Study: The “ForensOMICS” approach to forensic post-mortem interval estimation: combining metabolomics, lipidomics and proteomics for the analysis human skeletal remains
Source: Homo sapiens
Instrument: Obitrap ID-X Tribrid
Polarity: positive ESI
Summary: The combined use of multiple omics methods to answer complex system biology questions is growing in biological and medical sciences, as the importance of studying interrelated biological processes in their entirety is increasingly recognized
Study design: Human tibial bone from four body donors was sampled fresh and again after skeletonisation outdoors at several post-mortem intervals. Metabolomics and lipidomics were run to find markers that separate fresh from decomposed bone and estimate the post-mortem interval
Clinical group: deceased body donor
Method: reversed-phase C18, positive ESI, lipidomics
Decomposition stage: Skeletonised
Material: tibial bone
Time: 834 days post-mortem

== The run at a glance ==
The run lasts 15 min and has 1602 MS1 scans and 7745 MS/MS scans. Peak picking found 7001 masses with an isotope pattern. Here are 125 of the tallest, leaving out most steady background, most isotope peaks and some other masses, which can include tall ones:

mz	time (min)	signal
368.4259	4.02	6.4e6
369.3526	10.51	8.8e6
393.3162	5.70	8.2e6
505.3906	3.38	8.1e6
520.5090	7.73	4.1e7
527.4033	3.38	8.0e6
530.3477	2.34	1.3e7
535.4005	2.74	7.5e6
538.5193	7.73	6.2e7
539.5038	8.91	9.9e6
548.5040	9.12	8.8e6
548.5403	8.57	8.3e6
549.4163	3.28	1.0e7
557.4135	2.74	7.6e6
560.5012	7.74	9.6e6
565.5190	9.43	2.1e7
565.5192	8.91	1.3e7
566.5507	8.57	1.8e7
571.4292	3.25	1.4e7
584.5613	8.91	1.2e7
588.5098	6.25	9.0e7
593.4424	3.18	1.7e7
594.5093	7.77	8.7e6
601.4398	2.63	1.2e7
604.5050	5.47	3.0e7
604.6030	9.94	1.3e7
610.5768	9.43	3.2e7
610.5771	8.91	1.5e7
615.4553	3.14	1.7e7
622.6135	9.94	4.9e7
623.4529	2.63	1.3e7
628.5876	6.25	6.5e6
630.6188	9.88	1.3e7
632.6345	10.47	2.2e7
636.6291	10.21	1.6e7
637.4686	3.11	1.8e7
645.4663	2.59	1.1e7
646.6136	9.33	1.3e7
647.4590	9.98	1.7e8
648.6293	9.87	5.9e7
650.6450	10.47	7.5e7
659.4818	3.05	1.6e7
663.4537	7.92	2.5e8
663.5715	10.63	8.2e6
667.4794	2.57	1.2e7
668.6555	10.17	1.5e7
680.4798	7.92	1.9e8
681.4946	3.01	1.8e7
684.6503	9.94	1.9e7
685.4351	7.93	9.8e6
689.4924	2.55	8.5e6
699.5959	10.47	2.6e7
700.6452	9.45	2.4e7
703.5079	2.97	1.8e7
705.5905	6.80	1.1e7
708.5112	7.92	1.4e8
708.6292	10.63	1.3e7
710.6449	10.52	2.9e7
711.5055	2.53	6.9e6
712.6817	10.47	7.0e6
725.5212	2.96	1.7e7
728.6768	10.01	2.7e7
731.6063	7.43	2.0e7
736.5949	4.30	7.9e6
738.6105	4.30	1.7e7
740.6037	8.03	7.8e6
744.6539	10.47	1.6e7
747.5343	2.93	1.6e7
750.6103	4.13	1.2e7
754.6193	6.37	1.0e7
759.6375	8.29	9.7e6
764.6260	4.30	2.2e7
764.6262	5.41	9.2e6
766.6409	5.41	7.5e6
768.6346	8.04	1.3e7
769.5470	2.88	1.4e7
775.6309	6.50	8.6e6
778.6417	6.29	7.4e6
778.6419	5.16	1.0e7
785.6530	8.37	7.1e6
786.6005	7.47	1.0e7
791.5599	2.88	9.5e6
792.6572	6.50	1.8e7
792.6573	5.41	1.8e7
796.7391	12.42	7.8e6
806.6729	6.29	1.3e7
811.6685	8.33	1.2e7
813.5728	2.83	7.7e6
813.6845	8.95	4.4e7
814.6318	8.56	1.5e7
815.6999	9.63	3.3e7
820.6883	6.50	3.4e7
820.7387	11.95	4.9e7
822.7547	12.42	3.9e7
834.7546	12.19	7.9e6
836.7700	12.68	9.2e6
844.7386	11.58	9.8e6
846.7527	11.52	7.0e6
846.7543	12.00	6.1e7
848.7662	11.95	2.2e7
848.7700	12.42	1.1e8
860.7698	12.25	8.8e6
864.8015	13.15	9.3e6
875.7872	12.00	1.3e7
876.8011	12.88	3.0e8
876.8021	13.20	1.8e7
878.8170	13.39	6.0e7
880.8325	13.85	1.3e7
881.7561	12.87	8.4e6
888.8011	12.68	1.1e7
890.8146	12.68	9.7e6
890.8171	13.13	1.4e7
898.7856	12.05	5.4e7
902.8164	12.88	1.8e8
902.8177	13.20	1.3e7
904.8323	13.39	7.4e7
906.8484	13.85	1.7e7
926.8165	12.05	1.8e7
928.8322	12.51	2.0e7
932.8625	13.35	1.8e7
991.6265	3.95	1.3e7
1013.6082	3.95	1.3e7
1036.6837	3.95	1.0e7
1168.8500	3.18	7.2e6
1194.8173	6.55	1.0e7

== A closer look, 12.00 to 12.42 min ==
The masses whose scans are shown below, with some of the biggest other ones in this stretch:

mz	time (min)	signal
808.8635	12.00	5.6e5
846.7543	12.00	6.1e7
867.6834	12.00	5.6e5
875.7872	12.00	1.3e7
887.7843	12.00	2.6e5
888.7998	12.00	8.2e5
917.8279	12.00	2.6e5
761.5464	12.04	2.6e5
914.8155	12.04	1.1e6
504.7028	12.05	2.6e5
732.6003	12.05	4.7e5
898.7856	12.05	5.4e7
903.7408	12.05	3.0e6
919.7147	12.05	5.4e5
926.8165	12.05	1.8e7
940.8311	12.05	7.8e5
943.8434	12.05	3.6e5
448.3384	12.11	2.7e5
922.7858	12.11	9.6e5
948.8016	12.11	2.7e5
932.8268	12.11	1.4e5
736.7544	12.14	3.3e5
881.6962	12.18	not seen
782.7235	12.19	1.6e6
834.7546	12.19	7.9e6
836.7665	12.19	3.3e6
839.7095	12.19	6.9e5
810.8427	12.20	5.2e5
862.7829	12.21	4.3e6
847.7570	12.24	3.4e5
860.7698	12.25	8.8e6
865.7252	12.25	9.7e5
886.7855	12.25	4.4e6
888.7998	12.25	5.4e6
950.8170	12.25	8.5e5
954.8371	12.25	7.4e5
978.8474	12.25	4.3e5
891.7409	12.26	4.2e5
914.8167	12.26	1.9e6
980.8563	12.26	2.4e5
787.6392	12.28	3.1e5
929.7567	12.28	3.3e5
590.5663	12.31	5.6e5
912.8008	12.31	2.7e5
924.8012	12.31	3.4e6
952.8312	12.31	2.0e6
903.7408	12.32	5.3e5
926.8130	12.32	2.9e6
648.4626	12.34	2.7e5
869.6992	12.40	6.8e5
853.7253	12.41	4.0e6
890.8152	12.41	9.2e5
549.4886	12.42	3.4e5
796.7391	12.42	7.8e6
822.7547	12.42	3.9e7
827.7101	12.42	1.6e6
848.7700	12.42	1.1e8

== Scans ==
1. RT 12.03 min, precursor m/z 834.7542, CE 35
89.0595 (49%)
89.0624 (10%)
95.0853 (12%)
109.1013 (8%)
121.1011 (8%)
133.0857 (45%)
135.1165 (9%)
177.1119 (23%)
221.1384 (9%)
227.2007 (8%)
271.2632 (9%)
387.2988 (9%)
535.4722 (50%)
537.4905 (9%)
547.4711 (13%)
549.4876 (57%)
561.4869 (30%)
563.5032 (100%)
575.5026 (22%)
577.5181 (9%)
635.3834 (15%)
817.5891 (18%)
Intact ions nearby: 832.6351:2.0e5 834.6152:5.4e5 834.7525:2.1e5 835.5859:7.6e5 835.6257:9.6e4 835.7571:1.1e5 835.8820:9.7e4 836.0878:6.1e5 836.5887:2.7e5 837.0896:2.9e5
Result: Likely formula C52H96O6 ([M+NH4]+, ion C52H100NO6+). Class: Glycerolipids.
Peak assignments: 95.0853 C7H11+; 109.1013 C8H13+; 121.1011 C9H13+; 135.1165 C10H15+; 227.2007 C14H27O2+; 271.2632 C17H35O2+; 535.4722 C34H63O4+; 547.4711 C35H63O4+; 549.4876 C35H65O4+; 561.4869 C36H65O4+; 563.5032 C36H67O4+; 575.5026 C37H67O4+; 577.5181 C37H69O4+

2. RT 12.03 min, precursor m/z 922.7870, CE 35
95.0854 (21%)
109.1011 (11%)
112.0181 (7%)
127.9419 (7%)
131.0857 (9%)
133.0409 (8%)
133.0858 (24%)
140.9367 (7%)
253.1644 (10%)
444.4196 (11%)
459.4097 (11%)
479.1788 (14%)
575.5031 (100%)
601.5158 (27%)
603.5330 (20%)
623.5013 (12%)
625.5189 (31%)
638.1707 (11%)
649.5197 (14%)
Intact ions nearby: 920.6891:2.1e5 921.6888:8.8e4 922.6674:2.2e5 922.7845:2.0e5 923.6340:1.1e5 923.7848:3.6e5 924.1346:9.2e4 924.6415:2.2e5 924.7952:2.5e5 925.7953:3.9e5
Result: Fragments with one fitting formula: 131.0857 C10H11+, 109.1011 C8H13+, 95.0854 C7H11+. No confident formula. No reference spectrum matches. The spectrum may be mixed.

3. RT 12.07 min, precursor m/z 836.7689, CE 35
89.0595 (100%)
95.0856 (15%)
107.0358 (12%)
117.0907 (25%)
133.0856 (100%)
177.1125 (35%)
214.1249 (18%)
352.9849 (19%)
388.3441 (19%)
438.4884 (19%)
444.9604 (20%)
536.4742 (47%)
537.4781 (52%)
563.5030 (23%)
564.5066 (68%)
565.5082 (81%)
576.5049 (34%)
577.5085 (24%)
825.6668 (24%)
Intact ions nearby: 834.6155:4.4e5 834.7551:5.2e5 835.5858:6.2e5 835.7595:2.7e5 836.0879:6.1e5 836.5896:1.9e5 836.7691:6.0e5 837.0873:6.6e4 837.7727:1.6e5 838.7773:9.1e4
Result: Fragments with one fitting formula: 117.0907 C6H13O2+, 95.0856 C7H11+, 89.0595 C4H9O2+. Commonly read as 89.0595 (polyethylene glycol unit), though other structures fit. No confident formula. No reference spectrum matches.

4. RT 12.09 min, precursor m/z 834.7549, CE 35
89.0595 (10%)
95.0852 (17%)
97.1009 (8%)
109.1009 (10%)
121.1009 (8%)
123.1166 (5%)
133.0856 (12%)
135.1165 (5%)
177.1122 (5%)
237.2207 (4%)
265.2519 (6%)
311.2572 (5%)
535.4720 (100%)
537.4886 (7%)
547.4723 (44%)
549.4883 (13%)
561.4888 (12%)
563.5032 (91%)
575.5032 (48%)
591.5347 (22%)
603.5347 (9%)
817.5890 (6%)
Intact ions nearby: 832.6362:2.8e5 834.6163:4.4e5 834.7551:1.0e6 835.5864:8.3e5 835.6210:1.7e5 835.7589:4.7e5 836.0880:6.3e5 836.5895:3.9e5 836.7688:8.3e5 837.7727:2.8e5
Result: triacylglycerol; TG 49:2; C52H96O6; [M+NH4]+.
Peak assignments: 95.0852 C7H11+; 97.1009 C7H13+; 109.1009 C8H13+; 121.1009 C9H13+; 123.1166 C9H15+; 135.1165 C10H15+; 265.2519 C18H33O+; 311.2572 C19H35O3+; 535.4720 C34H63O4+; 537.4886 C34H65O4+; 547.4723 C35H63O4+; 549.4883 C35H65O4+; 561.4888 C36H65O4+; 563.5032 C36H67O4+; 575.5032 C37H67O4+; 591.5347 C38H71O4+; 603.5347 C39H71O4+

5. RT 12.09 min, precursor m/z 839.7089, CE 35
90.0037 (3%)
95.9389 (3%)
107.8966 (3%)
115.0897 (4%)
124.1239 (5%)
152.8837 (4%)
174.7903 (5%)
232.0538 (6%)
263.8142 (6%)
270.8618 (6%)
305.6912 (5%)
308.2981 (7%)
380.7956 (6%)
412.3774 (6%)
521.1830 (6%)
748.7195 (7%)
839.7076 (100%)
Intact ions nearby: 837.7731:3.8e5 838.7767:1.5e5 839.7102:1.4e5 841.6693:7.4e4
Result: Elutes with scan 4, and together they fit one molecule, C52H96O6, as [M+NH4]+ there and [M+Na]+ here. From this scan alone: Tentative composition C54H95O6+. A better scan would help confirm this.

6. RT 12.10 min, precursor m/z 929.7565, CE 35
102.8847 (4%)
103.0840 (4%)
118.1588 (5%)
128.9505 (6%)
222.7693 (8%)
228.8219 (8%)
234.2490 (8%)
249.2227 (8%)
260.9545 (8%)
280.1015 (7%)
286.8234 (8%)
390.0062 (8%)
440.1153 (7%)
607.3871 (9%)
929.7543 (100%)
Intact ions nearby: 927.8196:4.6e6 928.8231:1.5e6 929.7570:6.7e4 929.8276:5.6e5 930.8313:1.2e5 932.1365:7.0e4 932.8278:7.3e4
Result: Tentative composition C59H102NaO6+. A better scan would help confirm this. The spectrum may be mixed.

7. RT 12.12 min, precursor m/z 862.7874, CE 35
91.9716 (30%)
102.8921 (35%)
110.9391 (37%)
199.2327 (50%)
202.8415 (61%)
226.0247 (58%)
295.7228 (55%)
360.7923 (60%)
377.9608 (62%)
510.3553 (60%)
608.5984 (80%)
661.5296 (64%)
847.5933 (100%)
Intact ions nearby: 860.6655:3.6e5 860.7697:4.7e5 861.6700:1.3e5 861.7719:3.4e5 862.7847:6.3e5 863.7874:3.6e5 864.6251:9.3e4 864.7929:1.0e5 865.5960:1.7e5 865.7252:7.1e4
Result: Tentative composition C54H104NO6+. A better scan would help confirm this. Some main peaks are unassigned, so the spectrum may be mixed.

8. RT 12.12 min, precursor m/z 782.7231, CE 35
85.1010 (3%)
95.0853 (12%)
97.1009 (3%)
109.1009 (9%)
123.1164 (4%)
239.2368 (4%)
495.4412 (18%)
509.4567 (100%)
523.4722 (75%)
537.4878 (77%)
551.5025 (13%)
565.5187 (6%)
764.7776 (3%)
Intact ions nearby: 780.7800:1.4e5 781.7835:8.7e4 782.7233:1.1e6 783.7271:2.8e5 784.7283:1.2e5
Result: Level 3: TG 45:0 | C48H92O6 | [M+NH4]+.
Peak assignments: 95.0853 C7H11+; 109.1009 C8H13+; 123.1164 C9H15+; 495.4412 C31H59O4+; 509.4567 C32H61O4+; 523.4722 C33H63O4+; 537.4878 C34H65O4+; 551.5025 C35H67O4+; 565.5187 C36H69O4+

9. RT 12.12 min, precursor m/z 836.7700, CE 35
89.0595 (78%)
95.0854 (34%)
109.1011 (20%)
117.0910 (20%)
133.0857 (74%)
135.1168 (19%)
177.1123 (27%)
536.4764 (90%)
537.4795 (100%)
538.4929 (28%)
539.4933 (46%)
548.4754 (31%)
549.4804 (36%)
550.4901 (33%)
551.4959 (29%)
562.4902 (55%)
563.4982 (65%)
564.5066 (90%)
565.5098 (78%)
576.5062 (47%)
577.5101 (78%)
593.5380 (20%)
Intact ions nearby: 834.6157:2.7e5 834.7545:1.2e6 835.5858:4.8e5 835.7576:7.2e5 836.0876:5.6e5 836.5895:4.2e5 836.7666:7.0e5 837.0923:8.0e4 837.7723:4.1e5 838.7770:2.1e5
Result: Composition C52H102NO6+; not identified further.

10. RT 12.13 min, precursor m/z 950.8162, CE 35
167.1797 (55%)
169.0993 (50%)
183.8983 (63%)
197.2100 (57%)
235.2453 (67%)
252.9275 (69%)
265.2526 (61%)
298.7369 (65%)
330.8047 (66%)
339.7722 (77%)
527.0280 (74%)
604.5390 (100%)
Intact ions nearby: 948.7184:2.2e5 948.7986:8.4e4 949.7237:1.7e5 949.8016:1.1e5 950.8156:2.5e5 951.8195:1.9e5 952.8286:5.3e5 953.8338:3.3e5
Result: Tentative composition C61H108NO6+. Some main peaks are unassigned, so the spectrum may be mixed.

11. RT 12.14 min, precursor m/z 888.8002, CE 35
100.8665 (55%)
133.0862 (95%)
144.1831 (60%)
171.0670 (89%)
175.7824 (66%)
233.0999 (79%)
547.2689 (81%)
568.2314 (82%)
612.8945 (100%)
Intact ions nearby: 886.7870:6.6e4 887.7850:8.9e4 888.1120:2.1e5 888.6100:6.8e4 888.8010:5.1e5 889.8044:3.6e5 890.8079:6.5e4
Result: Composition C56H106NO6+; not identified further. A better scan would help confirm this. Some main peaks are unassigned, so the spectrum may be mixed.

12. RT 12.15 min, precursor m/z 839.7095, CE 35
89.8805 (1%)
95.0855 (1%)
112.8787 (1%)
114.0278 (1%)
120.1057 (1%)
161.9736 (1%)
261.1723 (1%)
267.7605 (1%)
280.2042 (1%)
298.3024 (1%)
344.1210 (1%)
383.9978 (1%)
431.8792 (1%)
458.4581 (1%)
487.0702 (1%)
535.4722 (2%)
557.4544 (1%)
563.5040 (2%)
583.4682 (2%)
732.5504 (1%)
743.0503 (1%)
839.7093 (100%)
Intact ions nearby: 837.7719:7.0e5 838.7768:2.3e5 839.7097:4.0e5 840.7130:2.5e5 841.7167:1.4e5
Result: Comes out with scan 4, and together they fit one molecule, C52H96O6, as [M+NH4]+ there and [M+Na]+ here. The ion is then C52H96NaO6+.

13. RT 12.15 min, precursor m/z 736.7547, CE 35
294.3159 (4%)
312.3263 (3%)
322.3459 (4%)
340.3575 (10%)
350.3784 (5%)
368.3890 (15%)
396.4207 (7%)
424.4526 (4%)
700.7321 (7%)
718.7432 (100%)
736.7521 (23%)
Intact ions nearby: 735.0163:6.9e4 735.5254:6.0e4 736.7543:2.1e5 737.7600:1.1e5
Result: Likely formula C48H97NO3 ([M+H]+, ion C48H98NO3+). Class: Sphingolipids.
Peak assignments: 340.3575 C22H46NO+; 350.3784 C24H48N+; 368.3890 C24H50NO+; 396.4207 C26H54NO+; 700.7321 C48H94NO+ (2 H2O lost); 718.7432 C48H96NO2+ (H2O lost); 736.7521 precursor

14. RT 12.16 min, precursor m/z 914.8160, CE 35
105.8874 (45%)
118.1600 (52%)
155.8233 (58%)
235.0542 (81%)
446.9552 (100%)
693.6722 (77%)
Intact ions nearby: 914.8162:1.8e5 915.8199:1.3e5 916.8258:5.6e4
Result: Tentative composition C58H108NO6+. Some main peaks are unassigned, so the spectrum may be mixed.

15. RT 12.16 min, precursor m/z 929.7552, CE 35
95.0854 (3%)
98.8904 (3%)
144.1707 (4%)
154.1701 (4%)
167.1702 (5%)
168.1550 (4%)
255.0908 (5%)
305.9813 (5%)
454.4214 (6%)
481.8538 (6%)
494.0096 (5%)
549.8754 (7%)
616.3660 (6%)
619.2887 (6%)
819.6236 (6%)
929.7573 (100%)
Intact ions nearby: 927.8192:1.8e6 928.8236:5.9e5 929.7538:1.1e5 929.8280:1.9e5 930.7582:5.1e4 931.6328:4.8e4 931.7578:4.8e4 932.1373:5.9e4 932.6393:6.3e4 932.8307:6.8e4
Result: Tentative composition C59H102NaO6+. A better scan would help confirm this. The spectrum may be mixed.

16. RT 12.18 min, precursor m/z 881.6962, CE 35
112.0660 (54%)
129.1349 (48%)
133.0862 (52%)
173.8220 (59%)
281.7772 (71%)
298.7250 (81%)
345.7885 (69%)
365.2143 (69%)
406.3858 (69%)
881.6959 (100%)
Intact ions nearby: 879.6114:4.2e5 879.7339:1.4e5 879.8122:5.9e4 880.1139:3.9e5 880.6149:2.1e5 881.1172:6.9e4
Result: Tentative composition C54H98KO6+. Another ion of the same compound would help confirm this. Some main peaks are unassigned, so the spectrum may be mixed.

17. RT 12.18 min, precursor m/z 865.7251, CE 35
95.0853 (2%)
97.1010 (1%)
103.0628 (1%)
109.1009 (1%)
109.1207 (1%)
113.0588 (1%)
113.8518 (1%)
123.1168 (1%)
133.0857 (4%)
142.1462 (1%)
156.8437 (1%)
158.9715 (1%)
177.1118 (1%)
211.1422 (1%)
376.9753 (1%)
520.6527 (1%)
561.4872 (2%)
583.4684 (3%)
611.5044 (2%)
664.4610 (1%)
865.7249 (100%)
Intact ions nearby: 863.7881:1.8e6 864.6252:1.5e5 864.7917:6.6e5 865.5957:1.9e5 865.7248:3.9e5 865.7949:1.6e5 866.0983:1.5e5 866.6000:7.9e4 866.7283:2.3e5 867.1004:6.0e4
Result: Likely formula C54H98O6 ([M+Na]+, ion C54H98NaO6+). Class: Glycerolipids. A better scan would help confirm this. The spectrum may be mixed.
Peak assignments: 95.0853 C7H11+; 97.1010 C7H13+; 109.1009 C8H13+; 113.0588 C6H9O2+; 123.1168 C9H15+; 561.4872 C36H65O4+; 583.4684 C36H64NaO4+; 611.5044 C40H67O4+; 865.7249 precursor

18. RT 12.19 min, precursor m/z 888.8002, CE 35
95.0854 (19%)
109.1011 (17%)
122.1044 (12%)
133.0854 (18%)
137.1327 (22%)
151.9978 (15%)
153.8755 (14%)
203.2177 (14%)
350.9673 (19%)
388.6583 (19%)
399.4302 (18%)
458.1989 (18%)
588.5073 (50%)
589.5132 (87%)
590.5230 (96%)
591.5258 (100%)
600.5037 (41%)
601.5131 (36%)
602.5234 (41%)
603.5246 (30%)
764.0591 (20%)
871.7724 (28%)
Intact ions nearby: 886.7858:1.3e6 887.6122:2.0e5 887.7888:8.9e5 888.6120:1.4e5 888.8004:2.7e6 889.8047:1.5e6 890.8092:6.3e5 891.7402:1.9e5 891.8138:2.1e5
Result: Composition C56H106NO6+; not identified further.

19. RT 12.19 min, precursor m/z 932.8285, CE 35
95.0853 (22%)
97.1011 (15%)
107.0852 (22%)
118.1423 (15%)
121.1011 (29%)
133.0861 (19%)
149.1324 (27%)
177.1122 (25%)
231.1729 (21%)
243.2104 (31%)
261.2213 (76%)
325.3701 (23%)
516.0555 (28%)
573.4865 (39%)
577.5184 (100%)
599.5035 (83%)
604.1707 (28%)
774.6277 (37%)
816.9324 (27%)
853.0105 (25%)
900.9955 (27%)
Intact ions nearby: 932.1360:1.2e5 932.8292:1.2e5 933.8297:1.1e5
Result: Fragments with one fitting formula: 149.1324 C11H17+, 121.1011 C9H13+, 107.0852 C8H11+, 97.1011 C7H13+, 95.0853 C7H11+. No confident formula. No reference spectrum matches.

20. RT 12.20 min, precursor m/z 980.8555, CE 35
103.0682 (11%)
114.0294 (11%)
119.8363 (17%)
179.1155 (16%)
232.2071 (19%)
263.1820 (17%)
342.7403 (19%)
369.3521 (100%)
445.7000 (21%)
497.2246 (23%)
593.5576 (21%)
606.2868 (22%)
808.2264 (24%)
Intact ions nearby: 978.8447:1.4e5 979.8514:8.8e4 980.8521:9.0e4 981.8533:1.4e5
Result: Tentative composition C63H112NO6+. What was isolated is the M+2 isotope of that ion.

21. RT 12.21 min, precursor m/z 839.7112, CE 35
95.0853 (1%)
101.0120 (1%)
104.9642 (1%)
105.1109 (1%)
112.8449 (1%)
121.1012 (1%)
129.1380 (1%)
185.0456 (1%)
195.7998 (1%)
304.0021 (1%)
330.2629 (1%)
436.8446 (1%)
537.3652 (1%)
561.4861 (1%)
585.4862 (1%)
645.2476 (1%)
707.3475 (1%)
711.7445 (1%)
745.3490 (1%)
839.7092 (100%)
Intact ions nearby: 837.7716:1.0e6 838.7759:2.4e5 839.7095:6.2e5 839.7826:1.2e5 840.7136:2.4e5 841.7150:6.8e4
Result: Comes out with scan 4, and together they fit one molecule, C52H96O6, as [M+NH4]+ there and [M+Na]+ here. The ion is then C52H96NaO6+.

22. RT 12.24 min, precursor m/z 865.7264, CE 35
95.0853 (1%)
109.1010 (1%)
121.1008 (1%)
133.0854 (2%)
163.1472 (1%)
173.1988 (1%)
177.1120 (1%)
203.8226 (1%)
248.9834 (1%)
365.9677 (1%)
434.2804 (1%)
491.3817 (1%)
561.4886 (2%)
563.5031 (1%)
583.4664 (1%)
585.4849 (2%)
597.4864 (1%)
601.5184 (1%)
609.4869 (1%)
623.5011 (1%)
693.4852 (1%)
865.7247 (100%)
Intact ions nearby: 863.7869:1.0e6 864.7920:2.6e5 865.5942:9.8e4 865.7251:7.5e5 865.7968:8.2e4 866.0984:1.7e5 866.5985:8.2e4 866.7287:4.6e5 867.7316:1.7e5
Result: Likely formula C54H98O6 ([M+Na]+, ion C54H98NaO6+). Class: Glycerolipids. A better scan would help confirm this.
Peak assignments: 95.0853 C7H11+; 109.1010 C8H13+; 121.1008 C9H13+; 163.1472 C12H19+; 561.4886 C36H65O4+; 563.5031 C36H67O4+; 583.4664 C36H64NaO4+; 601.5184 C39H69O4+; 609.4869 C38H66NaO4+; 623.5011 C39H68NaO4+; 865.7247 precursor

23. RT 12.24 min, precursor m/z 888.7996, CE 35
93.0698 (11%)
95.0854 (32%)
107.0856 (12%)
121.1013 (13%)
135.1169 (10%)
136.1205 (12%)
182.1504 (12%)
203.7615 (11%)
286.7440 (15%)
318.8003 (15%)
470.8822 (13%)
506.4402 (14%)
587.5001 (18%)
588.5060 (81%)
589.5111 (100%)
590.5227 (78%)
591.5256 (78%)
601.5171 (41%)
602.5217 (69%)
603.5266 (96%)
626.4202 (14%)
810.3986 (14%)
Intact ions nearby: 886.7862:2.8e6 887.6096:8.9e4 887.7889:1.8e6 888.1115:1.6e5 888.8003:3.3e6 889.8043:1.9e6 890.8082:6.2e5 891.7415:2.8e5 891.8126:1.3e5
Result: Composition C56H106NO6+; not identified further.

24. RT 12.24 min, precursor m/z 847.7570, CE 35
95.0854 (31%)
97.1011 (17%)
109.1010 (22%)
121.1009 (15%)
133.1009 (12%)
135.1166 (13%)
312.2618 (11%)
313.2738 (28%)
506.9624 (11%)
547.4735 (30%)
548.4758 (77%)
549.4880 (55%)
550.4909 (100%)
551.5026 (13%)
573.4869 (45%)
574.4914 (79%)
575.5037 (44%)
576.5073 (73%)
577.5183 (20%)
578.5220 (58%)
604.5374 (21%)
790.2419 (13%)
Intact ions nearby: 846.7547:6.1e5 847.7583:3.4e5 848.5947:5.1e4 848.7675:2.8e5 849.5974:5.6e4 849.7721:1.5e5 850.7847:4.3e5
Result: Composition C53H100NO6+; not identified further. What was isolated is the M+1 isotope of that ion.

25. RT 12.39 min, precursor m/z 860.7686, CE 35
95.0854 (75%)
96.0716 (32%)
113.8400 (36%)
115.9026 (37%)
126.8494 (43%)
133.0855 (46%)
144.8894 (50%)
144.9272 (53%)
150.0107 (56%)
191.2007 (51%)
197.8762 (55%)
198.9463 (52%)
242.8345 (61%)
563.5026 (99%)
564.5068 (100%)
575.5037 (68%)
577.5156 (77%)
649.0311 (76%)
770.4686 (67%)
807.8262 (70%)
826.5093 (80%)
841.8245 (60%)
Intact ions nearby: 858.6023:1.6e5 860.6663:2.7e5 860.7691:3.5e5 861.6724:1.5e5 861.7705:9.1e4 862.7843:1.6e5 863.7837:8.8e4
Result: This mass peaks at the same time as that of scan 17, and together they fit one molecule, C54H98O6, as [M+Na]+ there and [M+NH4]+ here. [M+NH4]+ of TG 51:3, C54H98O6 (rule-based lipid annotation).
Peak assignments: 95.0854 C7H11+; 563.5026 C36H67O4+; 575.5037 C37H67O4+

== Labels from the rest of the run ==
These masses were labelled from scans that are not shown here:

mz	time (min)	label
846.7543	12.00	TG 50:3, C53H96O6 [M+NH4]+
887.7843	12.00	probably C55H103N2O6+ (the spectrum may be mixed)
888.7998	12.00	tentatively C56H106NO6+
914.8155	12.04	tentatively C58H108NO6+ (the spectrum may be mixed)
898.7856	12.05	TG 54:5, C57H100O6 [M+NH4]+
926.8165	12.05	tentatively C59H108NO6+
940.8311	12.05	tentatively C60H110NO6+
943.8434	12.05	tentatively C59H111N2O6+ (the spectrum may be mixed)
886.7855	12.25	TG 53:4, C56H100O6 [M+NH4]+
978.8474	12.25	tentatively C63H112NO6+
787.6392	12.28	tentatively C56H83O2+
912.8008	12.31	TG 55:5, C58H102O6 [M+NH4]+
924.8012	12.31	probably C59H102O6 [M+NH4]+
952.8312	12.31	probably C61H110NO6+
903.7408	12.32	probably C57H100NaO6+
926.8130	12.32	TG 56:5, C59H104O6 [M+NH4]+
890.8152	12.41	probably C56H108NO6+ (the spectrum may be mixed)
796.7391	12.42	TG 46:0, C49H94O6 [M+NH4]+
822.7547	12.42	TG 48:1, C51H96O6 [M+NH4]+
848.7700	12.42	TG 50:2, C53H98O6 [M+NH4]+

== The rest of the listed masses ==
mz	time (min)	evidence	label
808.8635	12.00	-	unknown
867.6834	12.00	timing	probably [M+K]+ of the molecule that gives 846.7543 (TG 50:3)
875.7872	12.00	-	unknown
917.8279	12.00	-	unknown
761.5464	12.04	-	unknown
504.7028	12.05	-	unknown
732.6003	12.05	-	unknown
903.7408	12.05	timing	probably [M+Na]+ of the molecule that gives 898.7856 (TG 54:5)
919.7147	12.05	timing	probably [M+K]+ of the molecule that gives 898.7856 (TG 54:5)
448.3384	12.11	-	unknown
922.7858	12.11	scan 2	unknown
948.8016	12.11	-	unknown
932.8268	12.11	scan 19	unknown
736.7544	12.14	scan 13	probably C48H97NO3 [M+H]+
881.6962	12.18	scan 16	tentatively C54H98KO6+ (the spectrum may be mixed) (not in the survey scan, so doubtful)
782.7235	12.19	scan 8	TG 45:0, C48H92O6 [M+NH4]+
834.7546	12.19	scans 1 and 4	TG 49:2, C52H96O6 [M+NH4]+
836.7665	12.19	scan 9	probably C52H102NO6+
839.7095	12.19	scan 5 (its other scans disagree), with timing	tentatively C54H95O6+, though it may just be [M+Na]+ of the molecule that gives 834.7546 (TG 49:2)
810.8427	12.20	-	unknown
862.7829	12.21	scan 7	tentatively C54H104NO6+ (the spectrum may be mixed)
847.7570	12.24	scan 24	perhaps an isotope peak of C53H100NO6+
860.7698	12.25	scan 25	TG 51:3, C54H98O6 [M+NH4]+
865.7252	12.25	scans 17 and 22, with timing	probably [M+Na]+ of the molecule that gives 860.7698 (TG 51:3)
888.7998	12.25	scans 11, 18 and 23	probably C56H106NO6+ (the spectrum may be mixed)
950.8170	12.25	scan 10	tentatively C61H108NO6+ (the spectrum may be mixed)
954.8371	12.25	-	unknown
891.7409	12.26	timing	probably [M+Na]+ of the molecule that gives 886.7855 (TG 53:4)
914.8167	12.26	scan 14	tentatively C58H108NO6+ (the spectrum may be mixed)
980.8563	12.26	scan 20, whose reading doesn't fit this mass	unknown
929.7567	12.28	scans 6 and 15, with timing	probably [M+Na]+ of the molecule that gives 924.8012 (C59H102O6)
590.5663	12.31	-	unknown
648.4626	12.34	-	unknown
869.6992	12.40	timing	probably [M+K]+ of the molecule that gives 848.7700 (TG 50:2)
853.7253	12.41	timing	probably [M+Na]+ of the molecule that gives 848.7700 (TG 50:2)
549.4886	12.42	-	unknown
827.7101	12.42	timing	probably [M+Na]+ of the molecule that gives 822.7547 (TG 48:1)

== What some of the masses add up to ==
- At 12.00 min, 2 masses probably come from one molecule, TG 50:3 (C53H96O6): 846.7543 [M+NH4]+ and 867.6834 [M+K]+.
- At 12.05 min, 3 masses probably come from one molecule, TG 54:5 (C57H100O6): 898.7856 [M+NH4]+, 903.7408 [M+Na]+ and 919.7147 [M+K]+.
- At 12.25 min, 2 masses probably come from one molecule, TG 51:3 (C54H98O6): 860.7698 [M+NH4]+ and 865.7252 [M+Na]+.
- At 12.25 min, 2 masses probably come from one molecule, TG 53:4 (C56H100O6): 886.7855 [M+NH4]+ and 891.7409 [M+Na]+.
- At 12.31 min, 2 masses probably come from one molecule, C59H102O6: 924.8012 [M+NH4]+ and 929.7567 [M+Na]+.
- At 12.42 min, 3 masses probably come from one molecule, TG 50:2 (C53H98O6): 848.7700 [M+NH4]+, 853.7253 [M+Na]+ and 869.6992 [M+K]+.
- At 12.42 min, 2 masses probably come from one molecule, TG 48:1 (C51H96O6): 822.7547 [M+NH4]+ and 827.7101 [M+Na]+.